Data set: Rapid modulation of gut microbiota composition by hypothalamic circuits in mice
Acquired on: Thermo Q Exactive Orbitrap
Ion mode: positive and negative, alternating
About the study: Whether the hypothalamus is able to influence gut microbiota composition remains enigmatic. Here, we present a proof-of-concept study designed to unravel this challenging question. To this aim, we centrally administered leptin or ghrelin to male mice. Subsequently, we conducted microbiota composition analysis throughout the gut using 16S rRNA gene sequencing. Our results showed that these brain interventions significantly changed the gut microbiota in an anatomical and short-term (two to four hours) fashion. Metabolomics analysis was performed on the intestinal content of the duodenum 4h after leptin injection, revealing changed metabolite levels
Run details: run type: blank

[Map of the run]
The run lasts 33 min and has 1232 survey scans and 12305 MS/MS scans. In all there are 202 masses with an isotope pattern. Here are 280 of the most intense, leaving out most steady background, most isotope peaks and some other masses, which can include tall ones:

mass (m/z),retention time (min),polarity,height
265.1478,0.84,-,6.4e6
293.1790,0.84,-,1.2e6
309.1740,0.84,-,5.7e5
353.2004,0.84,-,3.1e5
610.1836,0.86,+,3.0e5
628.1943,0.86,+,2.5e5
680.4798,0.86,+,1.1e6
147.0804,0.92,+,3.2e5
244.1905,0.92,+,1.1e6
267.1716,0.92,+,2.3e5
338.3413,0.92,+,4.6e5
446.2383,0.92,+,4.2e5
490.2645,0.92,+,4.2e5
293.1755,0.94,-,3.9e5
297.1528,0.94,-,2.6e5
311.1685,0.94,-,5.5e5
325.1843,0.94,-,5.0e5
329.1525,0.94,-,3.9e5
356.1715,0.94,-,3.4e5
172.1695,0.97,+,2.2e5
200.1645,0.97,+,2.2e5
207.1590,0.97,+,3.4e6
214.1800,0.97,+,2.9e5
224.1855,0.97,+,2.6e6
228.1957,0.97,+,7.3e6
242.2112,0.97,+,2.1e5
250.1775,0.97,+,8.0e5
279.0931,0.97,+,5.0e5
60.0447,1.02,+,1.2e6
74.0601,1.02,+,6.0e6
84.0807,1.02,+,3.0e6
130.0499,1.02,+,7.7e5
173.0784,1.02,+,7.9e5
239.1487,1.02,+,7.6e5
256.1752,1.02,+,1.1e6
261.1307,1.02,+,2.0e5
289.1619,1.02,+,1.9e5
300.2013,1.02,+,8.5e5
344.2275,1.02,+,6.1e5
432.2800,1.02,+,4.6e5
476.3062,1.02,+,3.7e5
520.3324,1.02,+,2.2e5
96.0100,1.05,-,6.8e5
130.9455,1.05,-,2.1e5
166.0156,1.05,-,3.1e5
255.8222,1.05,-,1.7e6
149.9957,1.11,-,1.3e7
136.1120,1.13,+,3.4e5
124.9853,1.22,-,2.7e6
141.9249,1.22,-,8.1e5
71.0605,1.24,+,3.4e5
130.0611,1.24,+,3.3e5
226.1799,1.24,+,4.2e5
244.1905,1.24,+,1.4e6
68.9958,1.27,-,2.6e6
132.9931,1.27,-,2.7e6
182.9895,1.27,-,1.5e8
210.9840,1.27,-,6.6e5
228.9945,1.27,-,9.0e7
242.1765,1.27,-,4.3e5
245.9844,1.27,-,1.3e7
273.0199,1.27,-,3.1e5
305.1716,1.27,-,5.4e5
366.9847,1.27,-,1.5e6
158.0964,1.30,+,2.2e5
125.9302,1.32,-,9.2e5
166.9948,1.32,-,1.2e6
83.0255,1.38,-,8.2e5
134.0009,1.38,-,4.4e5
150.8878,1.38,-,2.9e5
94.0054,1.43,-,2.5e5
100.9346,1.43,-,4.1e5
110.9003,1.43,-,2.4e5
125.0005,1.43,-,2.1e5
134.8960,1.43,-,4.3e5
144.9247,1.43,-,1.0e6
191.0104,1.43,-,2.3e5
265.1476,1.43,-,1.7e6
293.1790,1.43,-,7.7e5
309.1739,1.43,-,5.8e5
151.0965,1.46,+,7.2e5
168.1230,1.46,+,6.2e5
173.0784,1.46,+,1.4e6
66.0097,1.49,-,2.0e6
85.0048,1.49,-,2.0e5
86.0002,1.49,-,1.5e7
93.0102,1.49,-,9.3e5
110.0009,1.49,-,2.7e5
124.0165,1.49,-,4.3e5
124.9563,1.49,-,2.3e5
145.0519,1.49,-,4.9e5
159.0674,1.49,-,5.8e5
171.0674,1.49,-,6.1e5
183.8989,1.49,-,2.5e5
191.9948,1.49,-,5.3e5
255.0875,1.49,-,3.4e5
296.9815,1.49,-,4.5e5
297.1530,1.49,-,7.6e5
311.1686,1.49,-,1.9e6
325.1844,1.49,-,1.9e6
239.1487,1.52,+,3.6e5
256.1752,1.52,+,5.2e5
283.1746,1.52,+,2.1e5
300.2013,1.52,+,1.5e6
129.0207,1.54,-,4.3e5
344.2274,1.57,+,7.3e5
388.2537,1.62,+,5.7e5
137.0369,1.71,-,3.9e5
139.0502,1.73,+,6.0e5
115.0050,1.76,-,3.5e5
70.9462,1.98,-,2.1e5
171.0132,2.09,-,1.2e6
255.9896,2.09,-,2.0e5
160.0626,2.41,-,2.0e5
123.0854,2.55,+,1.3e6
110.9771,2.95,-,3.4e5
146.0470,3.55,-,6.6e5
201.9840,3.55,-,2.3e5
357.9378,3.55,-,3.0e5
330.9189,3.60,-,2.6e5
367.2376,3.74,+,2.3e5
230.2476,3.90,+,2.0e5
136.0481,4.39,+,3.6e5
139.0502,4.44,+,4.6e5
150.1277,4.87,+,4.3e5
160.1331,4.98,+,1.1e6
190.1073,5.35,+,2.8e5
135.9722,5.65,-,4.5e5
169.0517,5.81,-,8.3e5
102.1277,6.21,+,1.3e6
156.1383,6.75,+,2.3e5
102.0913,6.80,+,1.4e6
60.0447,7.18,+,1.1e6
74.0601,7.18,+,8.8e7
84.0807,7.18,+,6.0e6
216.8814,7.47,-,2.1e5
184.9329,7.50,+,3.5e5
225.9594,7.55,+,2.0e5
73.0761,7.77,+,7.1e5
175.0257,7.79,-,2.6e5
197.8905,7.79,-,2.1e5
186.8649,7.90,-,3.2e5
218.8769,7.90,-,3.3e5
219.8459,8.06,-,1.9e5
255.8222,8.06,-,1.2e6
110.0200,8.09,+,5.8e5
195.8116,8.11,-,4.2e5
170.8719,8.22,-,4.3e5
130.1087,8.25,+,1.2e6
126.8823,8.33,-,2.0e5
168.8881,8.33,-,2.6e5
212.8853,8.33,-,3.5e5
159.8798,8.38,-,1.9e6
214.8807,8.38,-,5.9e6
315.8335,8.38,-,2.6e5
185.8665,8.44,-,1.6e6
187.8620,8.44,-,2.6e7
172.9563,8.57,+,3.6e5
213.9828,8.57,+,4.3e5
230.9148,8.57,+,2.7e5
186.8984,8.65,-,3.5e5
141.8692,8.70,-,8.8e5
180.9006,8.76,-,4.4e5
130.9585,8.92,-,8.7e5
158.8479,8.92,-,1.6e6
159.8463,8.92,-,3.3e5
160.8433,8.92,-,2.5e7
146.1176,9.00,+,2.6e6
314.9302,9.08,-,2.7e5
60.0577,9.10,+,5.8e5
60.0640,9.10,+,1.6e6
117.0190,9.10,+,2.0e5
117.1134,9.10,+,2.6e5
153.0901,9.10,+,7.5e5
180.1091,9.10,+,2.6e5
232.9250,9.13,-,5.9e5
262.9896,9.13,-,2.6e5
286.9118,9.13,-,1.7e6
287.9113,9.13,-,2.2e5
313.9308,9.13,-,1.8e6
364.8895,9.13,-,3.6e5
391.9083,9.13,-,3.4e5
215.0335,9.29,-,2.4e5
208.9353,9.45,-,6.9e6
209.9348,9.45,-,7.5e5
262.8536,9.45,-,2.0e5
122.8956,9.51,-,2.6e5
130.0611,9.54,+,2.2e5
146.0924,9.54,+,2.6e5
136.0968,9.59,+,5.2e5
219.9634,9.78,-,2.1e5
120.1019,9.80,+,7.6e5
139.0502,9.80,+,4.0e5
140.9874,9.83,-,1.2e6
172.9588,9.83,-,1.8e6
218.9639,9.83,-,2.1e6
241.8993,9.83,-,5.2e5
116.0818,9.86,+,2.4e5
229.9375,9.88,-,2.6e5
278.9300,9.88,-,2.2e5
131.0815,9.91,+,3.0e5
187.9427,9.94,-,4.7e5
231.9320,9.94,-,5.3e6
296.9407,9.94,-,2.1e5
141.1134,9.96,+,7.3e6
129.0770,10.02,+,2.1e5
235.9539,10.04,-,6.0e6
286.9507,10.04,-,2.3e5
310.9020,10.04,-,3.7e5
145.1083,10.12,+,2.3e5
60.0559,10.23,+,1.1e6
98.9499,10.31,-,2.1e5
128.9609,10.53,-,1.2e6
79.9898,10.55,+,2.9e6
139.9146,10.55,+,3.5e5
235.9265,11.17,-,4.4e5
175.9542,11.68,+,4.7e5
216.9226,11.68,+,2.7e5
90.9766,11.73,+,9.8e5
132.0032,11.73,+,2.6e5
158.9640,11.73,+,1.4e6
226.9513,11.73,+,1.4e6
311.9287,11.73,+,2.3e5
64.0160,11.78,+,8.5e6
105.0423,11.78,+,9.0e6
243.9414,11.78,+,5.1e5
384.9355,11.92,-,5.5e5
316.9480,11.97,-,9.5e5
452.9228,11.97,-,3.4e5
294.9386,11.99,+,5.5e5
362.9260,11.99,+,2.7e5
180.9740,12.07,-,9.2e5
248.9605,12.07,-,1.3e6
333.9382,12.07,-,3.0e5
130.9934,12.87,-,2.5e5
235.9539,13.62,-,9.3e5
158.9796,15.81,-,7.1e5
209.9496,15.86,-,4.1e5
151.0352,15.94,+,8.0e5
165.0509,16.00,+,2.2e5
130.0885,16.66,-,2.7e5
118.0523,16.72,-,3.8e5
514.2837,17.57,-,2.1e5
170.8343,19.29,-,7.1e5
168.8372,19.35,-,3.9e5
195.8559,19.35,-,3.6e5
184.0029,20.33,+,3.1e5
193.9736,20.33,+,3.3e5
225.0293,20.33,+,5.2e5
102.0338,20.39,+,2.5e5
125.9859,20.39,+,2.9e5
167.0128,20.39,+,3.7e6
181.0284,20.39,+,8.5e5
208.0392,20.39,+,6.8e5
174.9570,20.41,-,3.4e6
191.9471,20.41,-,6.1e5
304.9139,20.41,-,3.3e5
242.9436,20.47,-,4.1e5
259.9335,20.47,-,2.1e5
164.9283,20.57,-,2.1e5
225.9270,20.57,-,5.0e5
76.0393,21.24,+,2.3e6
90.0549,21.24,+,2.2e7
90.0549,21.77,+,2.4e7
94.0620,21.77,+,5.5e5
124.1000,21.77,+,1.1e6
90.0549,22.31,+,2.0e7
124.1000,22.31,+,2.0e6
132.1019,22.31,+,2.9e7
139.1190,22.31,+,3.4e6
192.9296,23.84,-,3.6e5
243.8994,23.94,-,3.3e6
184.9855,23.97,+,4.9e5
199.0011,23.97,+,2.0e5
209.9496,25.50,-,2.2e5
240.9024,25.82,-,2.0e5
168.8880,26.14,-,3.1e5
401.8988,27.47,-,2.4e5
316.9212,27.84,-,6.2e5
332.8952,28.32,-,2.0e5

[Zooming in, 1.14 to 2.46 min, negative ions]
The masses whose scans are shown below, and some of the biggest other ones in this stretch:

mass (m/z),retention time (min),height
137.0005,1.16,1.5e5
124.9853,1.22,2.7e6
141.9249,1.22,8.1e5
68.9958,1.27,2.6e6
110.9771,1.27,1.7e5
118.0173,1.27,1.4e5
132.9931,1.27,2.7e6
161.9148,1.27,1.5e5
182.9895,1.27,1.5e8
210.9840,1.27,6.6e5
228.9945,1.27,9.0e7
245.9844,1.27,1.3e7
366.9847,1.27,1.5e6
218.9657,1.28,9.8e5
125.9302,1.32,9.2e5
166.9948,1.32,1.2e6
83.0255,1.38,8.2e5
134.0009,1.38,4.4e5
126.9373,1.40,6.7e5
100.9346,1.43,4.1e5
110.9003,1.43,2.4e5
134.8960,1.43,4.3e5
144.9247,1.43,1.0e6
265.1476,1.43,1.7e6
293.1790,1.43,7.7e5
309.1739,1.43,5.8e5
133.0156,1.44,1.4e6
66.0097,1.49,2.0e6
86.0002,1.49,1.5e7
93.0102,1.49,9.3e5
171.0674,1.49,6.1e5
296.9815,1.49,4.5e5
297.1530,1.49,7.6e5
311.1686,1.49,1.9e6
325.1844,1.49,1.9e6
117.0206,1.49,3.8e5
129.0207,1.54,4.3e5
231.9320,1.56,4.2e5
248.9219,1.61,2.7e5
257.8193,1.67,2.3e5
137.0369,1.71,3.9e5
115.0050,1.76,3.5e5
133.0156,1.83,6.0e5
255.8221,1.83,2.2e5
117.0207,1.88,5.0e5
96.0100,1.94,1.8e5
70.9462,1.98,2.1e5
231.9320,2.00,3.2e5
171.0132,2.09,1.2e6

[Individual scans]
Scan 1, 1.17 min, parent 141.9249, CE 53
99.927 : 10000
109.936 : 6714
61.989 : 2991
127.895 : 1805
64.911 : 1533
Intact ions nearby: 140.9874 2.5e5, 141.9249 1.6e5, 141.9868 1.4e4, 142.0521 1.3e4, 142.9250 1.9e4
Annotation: Reads as inorganic or metal-containing ion. This scan alone may not settle the call. (p = 0.78)

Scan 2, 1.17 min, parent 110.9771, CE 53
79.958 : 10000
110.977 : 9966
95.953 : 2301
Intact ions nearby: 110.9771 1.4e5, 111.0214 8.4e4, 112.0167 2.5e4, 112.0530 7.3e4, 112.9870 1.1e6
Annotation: Reads as inorganic or metal-containing ion. (p = 0.80)

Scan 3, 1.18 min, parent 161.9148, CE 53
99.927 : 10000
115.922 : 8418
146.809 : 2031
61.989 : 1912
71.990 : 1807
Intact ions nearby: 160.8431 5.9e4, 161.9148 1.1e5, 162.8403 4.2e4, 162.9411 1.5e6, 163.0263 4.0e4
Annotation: Reads as inorganic or metal-containing ion. (p = 0.65)

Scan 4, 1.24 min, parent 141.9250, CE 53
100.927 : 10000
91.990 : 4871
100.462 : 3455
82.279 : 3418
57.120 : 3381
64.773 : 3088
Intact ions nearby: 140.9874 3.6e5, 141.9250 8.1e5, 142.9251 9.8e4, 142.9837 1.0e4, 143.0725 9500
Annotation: Reads as inorganic or metal-containing ion. This scan alone may not settle the call. (p = 0.78)

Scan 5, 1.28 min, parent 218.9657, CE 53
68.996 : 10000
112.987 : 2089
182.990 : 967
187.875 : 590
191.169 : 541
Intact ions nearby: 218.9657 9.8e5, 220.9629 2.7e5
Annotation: Tentatively 1,1,1,3,3,3-hexafluoropropane-2,2-diol, OC(O)(C(F)(F)F)C(F)(F)F or a related isomer (C3H2F6O2, [M+Cl]-). (p = 0.51).
Candidates for C3H2F6O2 [M+Cl]-, with the chance of each:
  0.47 1,1,1,3,3,3-hexafluoropropane-2,2-diol, OC(O)(C(F)(F)F)C(F)(F)F
  0.53 something else
Peak assignments:
  68.996: CF3-

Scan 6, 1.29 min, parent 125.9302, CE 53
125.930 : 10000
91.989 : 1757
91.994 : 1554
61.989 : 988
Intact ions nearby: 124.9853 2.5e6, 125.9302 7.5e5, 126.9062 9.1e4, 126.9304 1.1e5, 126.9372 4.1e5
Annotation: Reads as inorganic or metal-containing ion. This scan alone may not settle the call. (p = 0.78)

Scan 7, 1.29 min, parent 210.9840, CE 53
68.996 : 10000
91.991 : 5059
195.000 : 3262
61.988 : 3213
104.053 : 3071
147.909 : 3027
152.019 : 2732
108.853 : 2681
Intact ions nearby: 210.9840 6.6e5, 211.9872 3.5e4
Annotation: Ion formula C4HF6O3-; adduct and structure open. This ion alone may not settle the call. Some main peaks are unassigned, so the spectrum may be mixed.

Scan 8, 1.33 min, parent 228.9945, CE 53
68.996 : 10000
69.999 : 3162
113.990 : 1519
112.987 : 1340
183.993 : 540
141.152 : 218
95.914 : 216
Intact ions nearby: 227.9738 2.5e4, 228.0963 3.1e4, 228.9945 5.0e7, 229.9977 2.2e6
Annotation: Ion formula C4H3F6O4-; adduct and structure open. (p = 0.97). Class: Organooxygen compounds. This scan alone may not settle the call.
Peak assignments:
  68.996: CF3-

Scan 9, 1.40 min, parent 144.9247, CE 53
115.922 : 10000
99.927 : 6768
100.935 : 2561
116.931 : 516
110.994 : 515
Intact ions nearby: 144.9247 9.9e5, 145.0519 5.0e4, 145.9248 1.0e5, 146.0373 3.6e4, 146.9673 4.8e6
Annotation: Reads as inorganic or metal-containing ion. (p = 0.80)

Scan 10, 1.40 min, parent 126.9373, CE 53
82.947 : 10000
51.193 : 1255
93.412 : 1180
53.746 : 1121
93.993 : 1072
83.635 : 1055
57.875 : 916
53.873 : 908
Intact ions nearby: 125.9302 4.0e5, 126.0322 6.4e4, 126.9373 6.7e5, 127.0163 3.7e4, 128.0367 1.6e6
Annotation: Reads as inorganic or metal-containing ion. This scan alone may not settle the call. (p = 0.78)

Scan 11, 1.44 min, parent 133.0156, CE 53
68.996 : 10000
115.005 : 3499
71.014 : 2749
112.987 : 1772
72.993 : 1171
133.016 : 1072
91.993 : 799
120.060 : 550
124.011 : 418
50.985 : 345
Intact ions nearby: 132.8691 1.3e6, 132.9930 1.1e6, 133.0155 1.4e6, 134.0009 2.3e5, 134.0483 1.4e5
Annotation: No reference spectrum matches. Formula: undetermined. Precursor loses H2O to 115.005. The spectrum may be mixed.

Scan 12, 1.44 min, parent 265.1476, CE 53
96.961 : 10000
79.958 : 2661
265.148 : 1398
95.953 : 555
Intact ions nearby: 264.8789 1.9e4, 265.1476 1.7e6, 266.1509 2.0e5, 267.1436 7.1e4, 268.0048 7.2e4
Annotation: Tentative composition C12H25O4S-. (p = 0.69). Class: Organic sulfuric acids and derivatives. This scan alone may not settle the call.
Candidates for C12H26O4S [M-H]-, with the chance of each:
  0.19 Dodecyl sulfate, CCCCCCCCCCCCOS(=O)(=O)O
  0.81 something else
Peak assignments:
  265.148: precursor
  96.961: HO4S-

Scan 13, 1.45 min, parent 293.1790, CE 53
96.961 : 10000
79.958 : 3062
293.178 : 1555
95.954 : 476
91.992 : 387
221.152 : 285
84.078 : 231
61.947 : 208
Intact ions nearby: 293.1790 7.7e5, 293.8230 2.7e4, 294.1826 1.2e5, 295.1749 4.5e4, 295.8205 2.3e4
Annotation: Tentative composition C14H29O4S-. This ion alone may not settle the call. (p = 0.73).
Peak assignments:
  293.178: precursor
  96.961: HO4S-

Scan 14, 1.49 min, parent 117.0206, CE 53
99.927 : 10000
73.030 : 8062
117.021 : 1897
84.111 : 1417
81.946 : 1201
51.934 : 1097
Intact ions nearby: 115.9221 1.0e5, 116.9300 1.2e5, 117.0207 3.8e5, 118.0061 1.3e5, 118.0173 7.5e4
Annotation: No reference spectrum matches. Formula: undetermined. Precursor loses CO2 to 73.030.

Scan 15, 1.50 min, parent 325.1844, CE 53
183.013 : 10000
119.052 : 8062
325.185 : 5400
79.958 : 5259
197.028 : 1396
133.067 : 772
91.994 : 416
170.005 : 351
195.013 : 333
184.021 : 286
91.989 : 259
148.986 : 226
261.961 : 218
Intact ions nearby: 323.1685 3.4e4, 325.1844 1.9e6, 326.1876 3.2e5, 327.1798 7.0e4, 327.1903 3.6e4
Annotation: Likely formula C18H30O3S ([M-H]-, ion C18H29O3S-). (p = 0.98). Class: Benzene and substituted derivatives.
Candidates for C18H30O3S [M-H]-, with the chance of each:
  0.14 4-dodecan-3-ylbenzenesulfonic acid, CCCCCCCCCC(CC)c1ccc(S(=O)(=O)O)cc1
  0.05 2-dodecan-3-ylbenzenesulfonic acid, CCCCCCCCCC(CC)c1ccccc1S(=O)(=O)O
  0.05 4-dodecan-2-ylbenzenesulfonic acid, CCCCCCCCCCC(C)c1ccc(S(=O)(=O)O)cc1
  0.76 something else
Peak assignments:
  325.185: precursor
  197.028: C9H9O3S-
  183.013: C8H7O3S-

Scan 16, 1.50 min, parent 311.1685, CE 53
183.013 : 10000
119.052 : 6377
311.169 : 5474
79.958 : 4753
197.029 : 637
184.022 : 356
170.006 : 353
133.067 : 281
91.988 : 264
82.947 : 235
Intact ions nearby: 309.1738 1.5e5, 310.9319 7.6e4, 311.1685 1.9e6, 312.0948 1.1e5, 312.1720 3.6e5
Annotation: Likely formula C17H28O3S ([M-H]-, ion C17H27O3S-). (p = 0.98). Class: Benzene and substituted derivatives.
Candidates for C17H28O3S [M-H]-, with the chance of each:
  0.10 4-undecan-3-ylbenzenesulfonic acid, CCCCCCCCC(CC)c1ccc(S(=O)(=O)O)cc1
  0.07 C11-LAS, CCCCCCC(CCCC)c1ccc(S(=O)(=O)O)cc1
  0.05 4-undecan-6-ylbenzenesulfonic acid, CCCCCC(CCCCC)c1ccc(S(=O)(=O)O)cc1
  0.04 4-undecan-2-ylbenzenesulfonic acid, CCCCCCCCCC(C)c1ccc(S(=O)(=O)O)cc1
  0.74 something else
Peak assignments:
  311.169: precursor
  183.013: C8H7O3S-

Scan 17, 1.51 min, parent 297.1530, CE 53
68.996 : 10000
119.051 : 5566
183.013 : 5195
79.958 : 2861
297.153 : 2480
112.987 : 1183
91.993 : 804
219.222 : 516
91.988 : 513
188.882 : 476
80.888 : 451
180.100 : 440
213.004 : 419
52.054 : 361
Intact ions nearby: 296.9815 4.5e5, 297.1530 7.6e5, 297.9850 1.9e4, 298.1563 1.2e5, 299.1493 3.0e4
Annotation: Tentative composition C16H25O3S-.

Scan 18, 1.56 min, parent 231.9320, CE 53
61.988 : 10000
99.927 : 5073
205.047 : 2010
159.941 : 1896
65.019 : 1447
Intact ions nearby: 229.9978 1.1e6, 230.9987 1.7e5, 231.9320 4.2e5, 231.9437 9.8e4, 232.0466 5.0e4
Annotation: Reads as inorganic or metal-containing ion. This scan alone may not settle the call. (p = 0.78)

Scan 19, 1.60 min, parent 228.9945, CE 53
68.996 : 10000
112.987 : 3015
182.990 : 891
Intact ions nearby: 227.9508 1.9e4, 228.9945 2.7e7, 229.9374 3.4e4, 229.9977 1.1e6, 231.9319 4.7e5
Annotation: Tentative composition C4H3F6O4-. (p = 0.84).
Peak assignments:
  182.990: C3HF6O2- (loss of CH2O2)
  68.996: CF3-

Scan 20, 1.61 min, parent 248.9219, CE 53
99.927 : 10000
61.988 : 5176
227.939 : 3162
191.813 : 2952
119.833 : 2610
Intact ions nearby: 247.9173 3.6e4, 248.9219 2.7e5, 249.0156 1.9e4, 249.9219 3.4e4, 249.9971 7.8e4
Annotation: Reads as inorganic or metal-containing ion. (p = 0.65)

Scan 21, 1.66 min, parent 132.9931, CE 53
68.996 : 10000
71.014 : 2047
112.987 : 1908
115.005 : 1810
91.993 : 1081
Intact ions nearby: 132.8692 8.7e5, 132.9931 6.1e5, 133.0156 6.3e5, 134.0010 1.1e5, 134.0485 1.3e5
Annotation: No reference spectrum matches. Formula: undetermined. The spectrum may be mixed.

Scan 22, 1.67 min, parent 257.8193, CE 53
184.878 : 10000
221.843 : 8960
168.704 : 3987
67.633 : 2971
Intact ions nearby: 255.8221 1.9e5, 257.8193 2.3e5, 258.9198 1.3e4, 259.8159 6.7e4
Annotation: Reads as inorganic or metal-containing ion. This scan alone may not settle the call. (p = 0.78)

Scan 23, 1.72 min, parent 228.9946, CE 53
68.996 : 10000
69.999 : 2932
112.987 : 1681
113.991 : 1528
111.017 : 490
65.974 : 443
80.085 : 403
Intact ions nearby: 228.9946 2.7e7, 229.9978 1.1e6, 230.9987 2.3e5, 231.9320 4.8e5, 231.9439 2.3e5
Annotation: Ion formula C4H3F6O4-; adduct and structure open. (p = 0.95). Class: Organooxygen compounds. This scan alone may not settle the call.
Peak assignments:
  68.996: CF3-

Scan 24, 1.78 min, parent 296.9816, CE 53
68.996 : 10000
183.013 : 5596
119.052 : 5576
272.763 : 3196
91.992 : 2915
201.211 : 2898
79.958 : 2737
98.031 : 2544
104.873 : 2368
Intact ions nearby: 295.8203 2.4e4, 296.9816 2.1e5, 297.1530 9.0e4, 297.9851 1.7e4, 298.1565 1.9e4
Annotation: Tentative composition C5H4F6NaO6-. This ion alone may not settle the call. Some main peaks are unassigned, so the spectrum may be mixed.

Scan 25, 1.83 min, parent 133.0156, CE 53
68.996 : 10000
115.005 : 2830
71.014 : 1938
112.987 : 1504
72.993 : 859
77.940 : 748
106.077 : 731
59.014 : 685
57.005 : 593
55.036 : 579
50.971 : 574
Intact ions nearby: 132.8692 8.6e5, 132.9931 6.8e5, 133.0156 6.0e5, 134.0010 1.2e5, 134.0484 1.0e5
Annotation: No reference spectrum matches. Formula: undetermined. The spectrum may be mixed.

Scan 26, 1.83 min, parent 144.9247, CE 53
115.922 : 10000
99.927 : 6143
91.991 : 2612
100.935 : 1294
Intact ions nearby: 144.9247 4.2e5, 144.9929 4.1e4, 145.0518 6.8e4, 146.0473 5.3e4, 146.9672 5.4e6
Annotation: Reads as inorganic or metal-containing ion. (p = 0.80)

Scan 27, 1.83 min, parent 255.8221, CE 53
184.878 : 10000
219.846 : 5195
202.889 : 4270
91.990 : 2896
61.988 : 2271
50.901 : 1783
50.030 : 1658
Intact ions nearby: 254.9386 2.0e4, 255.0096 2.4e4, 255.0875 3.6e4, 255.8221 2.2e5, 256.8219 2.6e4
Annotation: Reads as inorganic or metal-containing ion. (p = 0.80)

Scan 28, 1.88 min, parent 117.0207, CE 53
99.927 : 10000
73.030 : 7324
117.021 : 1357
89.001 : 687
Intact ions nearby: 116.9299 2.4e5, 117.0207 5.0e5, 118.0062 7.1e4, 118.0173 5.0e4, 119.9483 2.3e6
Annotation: Reads as inorganic or metal-containing ion. This scan alone may not settle the call. (p = 0.78)

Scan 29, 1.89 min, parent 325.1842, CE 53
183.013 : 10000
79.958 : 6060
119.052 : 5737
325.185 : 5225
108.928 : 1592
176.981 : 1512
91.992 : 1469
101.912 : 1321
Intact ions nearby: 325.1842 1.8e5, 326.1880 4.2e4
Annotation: Likely formula C18H30O3S ([M-H]-, ion C18H29O3S-). This scan alone may not settle the call. (p = 0.72).
Candidates for C18H30O3S [M-H]-, with the chance of each:
  0.06 4-dodecan-3-ylbenzenesulfonic acid, CCCCCCCCCC(CC)c1ccc(S(=O)(=O)O)cc1
  0.03 4-dodecan-5-ylbenzenesulfonic acid, CCCCCCCC(CCCC)c1ccc(S(=O)(=O)O)cc1
  0.03 4-dodecan-2-ylbenzenesulfonic acid, CCCCCCCCCCC(C)c1ccc(S(=O)(=O)O)cc1
  0.03 4-dodecan-4-ylbenzenesulfonic acid, CCCCCCCCC(CCC)c1ccc(S(=O)(=O)O)cc1
  0.03 4-dodecan-6-ylbenzenesulfonic acid, CCCCCCC(CCCCC)c1ccc(S(=O)(=O)O)cc1
  0.82 something else
Peak assignments:
  325.185: precursor
  183.013: C8H7O3S-

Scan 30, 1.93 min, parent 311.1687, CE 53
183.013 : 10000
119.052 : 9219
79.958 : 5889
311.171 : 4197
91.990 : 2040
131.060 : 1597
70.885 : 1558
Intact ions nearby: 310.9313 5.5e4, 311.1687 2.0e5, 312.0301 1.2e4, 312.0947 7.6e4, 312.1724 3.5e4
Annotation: Likely formula C17H28O3S ([M-H]-, ion C17H27O3S-). (p = 0.98). Class: Benzene and substituted derivatives.
Candidates for C17H28O3S [M-H]-, with the chance of each:
  0.10 4-undecan-3-ylbenzenesulfonic acid, CCCCCCCCC(CC)c1ccc(S(=O)(=O)O)cc1
  0.07 C11-LAS, CCCCCCC(CCCC)c1ccc(S(=O)(=O)O)cc1
  0.05 4-undecan-6-ylbenzenesulfonic acid, CCCCCC(CCCCC)c1ccc(S(=O)(=O)O)cc1
  0.04 4-undecan-2-ylbenzenesulfonic acid, CCCCCCCCCC(C)c1ccc(S(=O)(=O)O)cc1
  0.74 something else
Peak assignments:
  311.171: precursor
  183.013: C8H7O3S-

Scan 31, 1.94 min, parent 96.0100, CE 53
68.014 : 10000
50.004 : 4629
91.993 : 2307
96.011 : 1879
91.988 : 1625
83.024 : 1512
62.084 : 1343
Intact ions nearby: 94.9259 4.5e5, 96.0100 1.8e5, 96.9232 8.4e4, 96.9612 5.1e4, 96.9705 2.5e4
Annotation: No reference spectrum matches. Formula: undetermined. Precursor loses CO to 68.014, CH2O2 to 50.004.

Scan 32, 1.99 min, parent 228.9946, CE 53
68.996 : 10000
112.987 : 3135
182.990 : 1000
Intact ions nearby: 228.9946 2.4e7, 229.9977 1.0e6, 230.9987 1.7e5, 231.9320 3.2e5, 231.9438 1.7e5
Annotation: Ion formula C4H3F6O4-; adduct and structure open. (p = 0.99). Class: Organooxygen compounds.
Peak assignments:
  182.990: C3HF6O2- (loss of CH2O2)
  68.996: CF3-

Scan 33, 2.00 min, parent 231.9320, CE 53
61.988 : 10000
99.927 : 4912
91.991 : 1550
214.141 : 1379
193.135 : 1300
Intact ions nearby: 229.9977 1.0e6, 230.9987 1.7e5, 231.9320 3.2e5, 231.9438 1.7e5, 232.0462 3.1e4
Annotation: Reads as inorganic or metal-containing ion. This scan alone may not settle the call. (p = 0.78)

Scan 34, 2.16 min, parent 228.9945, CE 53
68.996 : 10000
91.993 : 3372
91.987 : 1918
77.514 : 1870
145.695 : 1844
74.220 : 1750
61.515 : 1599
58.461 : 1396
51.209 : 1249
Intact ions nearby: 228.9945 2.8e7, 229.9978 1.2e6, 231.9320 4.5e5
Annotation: Ion formula C4H3F6O4-; adduct and structure open. (p = 0.97). Class: Organooxygen compounds. This scan alone may not settle the call.
Peak assignments:
  68.996: CF3-

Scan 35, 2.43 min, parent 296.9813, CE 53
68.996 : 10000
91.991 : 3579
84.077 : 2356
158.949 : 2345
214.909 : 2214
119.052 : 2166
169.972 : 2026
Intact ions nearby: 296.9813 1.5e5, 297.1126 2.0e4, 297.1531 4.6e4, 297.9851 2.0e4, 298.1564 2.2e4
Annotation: Ion formula C5H4F6NaO6-; adduct and structure open. This ion alone may not settle the call.

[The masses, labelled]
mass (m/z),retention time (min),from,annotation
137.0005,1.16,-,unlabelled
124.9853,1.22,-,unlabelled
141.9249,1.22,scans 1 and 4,probably an inorganic or metal-containing ion
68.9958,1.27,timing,probably an in-source fragment of the molecule that gives 228.9945 (C4H3F6O4-)
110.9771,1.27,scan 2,probably an inorganic or metal-containing ion
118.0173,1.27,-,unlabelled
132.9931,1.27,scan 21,unlabelled
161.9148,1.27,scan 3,probably an inorganic or metal-containing ion
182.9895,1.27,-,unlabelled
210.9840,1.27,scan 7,probably C4HF6O3- (the spectrum may be mixed)
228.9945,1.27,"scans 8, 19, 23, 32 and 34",probably C4H3F6O4-
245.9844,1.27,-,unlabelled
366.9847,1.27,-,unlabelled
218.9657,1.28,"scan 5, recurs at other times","tentatively 1,1,1,3,3,3-hexafluoropropane-2,2-diol or an isomer, C3H2F6O2 [M+Cl]-, usually a lab contaminant (perhaps background, or a peak's tail)"
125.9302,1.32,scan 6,probably an inorganic or metal-containing ion
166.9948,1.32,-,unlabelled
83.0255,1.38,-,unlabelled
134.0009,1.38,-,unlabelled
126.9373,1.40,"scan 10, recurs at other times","probably an inorganic or metal-containing ion (perhaps background, or a peak's tail)"
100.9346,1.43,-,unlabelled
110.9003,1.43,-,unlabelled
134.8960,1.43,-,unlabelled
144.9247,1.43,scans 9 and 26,probably an inorganic or metal-containing ion
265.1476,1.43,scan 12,tentatively C12H25O4S-
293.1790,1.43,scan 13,tentatively C14H29O4S-
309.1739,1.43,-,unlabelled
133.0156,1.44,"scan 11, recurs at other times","unlabelled (perhaps background, or a peak's tail)"
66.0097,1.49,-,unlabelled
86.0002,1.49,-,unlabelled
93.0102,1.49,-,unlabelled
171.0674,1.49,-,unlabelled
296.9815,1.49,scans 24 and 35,tentatively C5H4F6NaO6- (the spectrum may be mixed)
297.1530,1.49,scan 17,tentatively C16H25O3S-
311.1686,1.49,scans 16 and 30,probably C17H28O3S [M-H]-
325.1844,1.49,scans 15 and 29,probably C18H30O3S [M-H]-
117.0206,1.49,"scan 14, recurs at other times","unlabelled (perhaps background, or a peak's tail)"
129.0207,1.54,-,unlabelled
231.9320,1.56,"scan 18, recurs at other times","probably an inorganic or metal-containing ion (perhaps background, or a peak's tail)"
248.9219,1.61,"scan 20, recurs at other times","probably an inorganic or metal-containing ion (perhaps background, or a peak's tail)"
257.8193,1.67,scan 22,probably an inorganic or metal-containing ion
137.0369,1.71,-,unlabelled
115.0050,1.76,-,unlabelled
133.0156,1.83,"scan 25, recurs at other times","unlabelled (perhaps background, or a peak's tail)"
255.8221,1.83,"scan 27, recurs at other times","probably an inorganic or metal-containing ion (perhaps background, or a peak's tail)"
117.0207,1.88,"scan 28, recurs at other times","probably an inorganic or metal-containing ion (perhaps background, or a peak's tail)"
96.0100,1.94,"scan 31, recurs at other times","unlabelled (perhaps background, or a peak's tail)"
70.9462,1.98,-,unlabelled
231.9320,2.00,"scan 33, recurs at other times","probably an inorganic or metal-containing ion (perhaps background, or a peak's tail)"
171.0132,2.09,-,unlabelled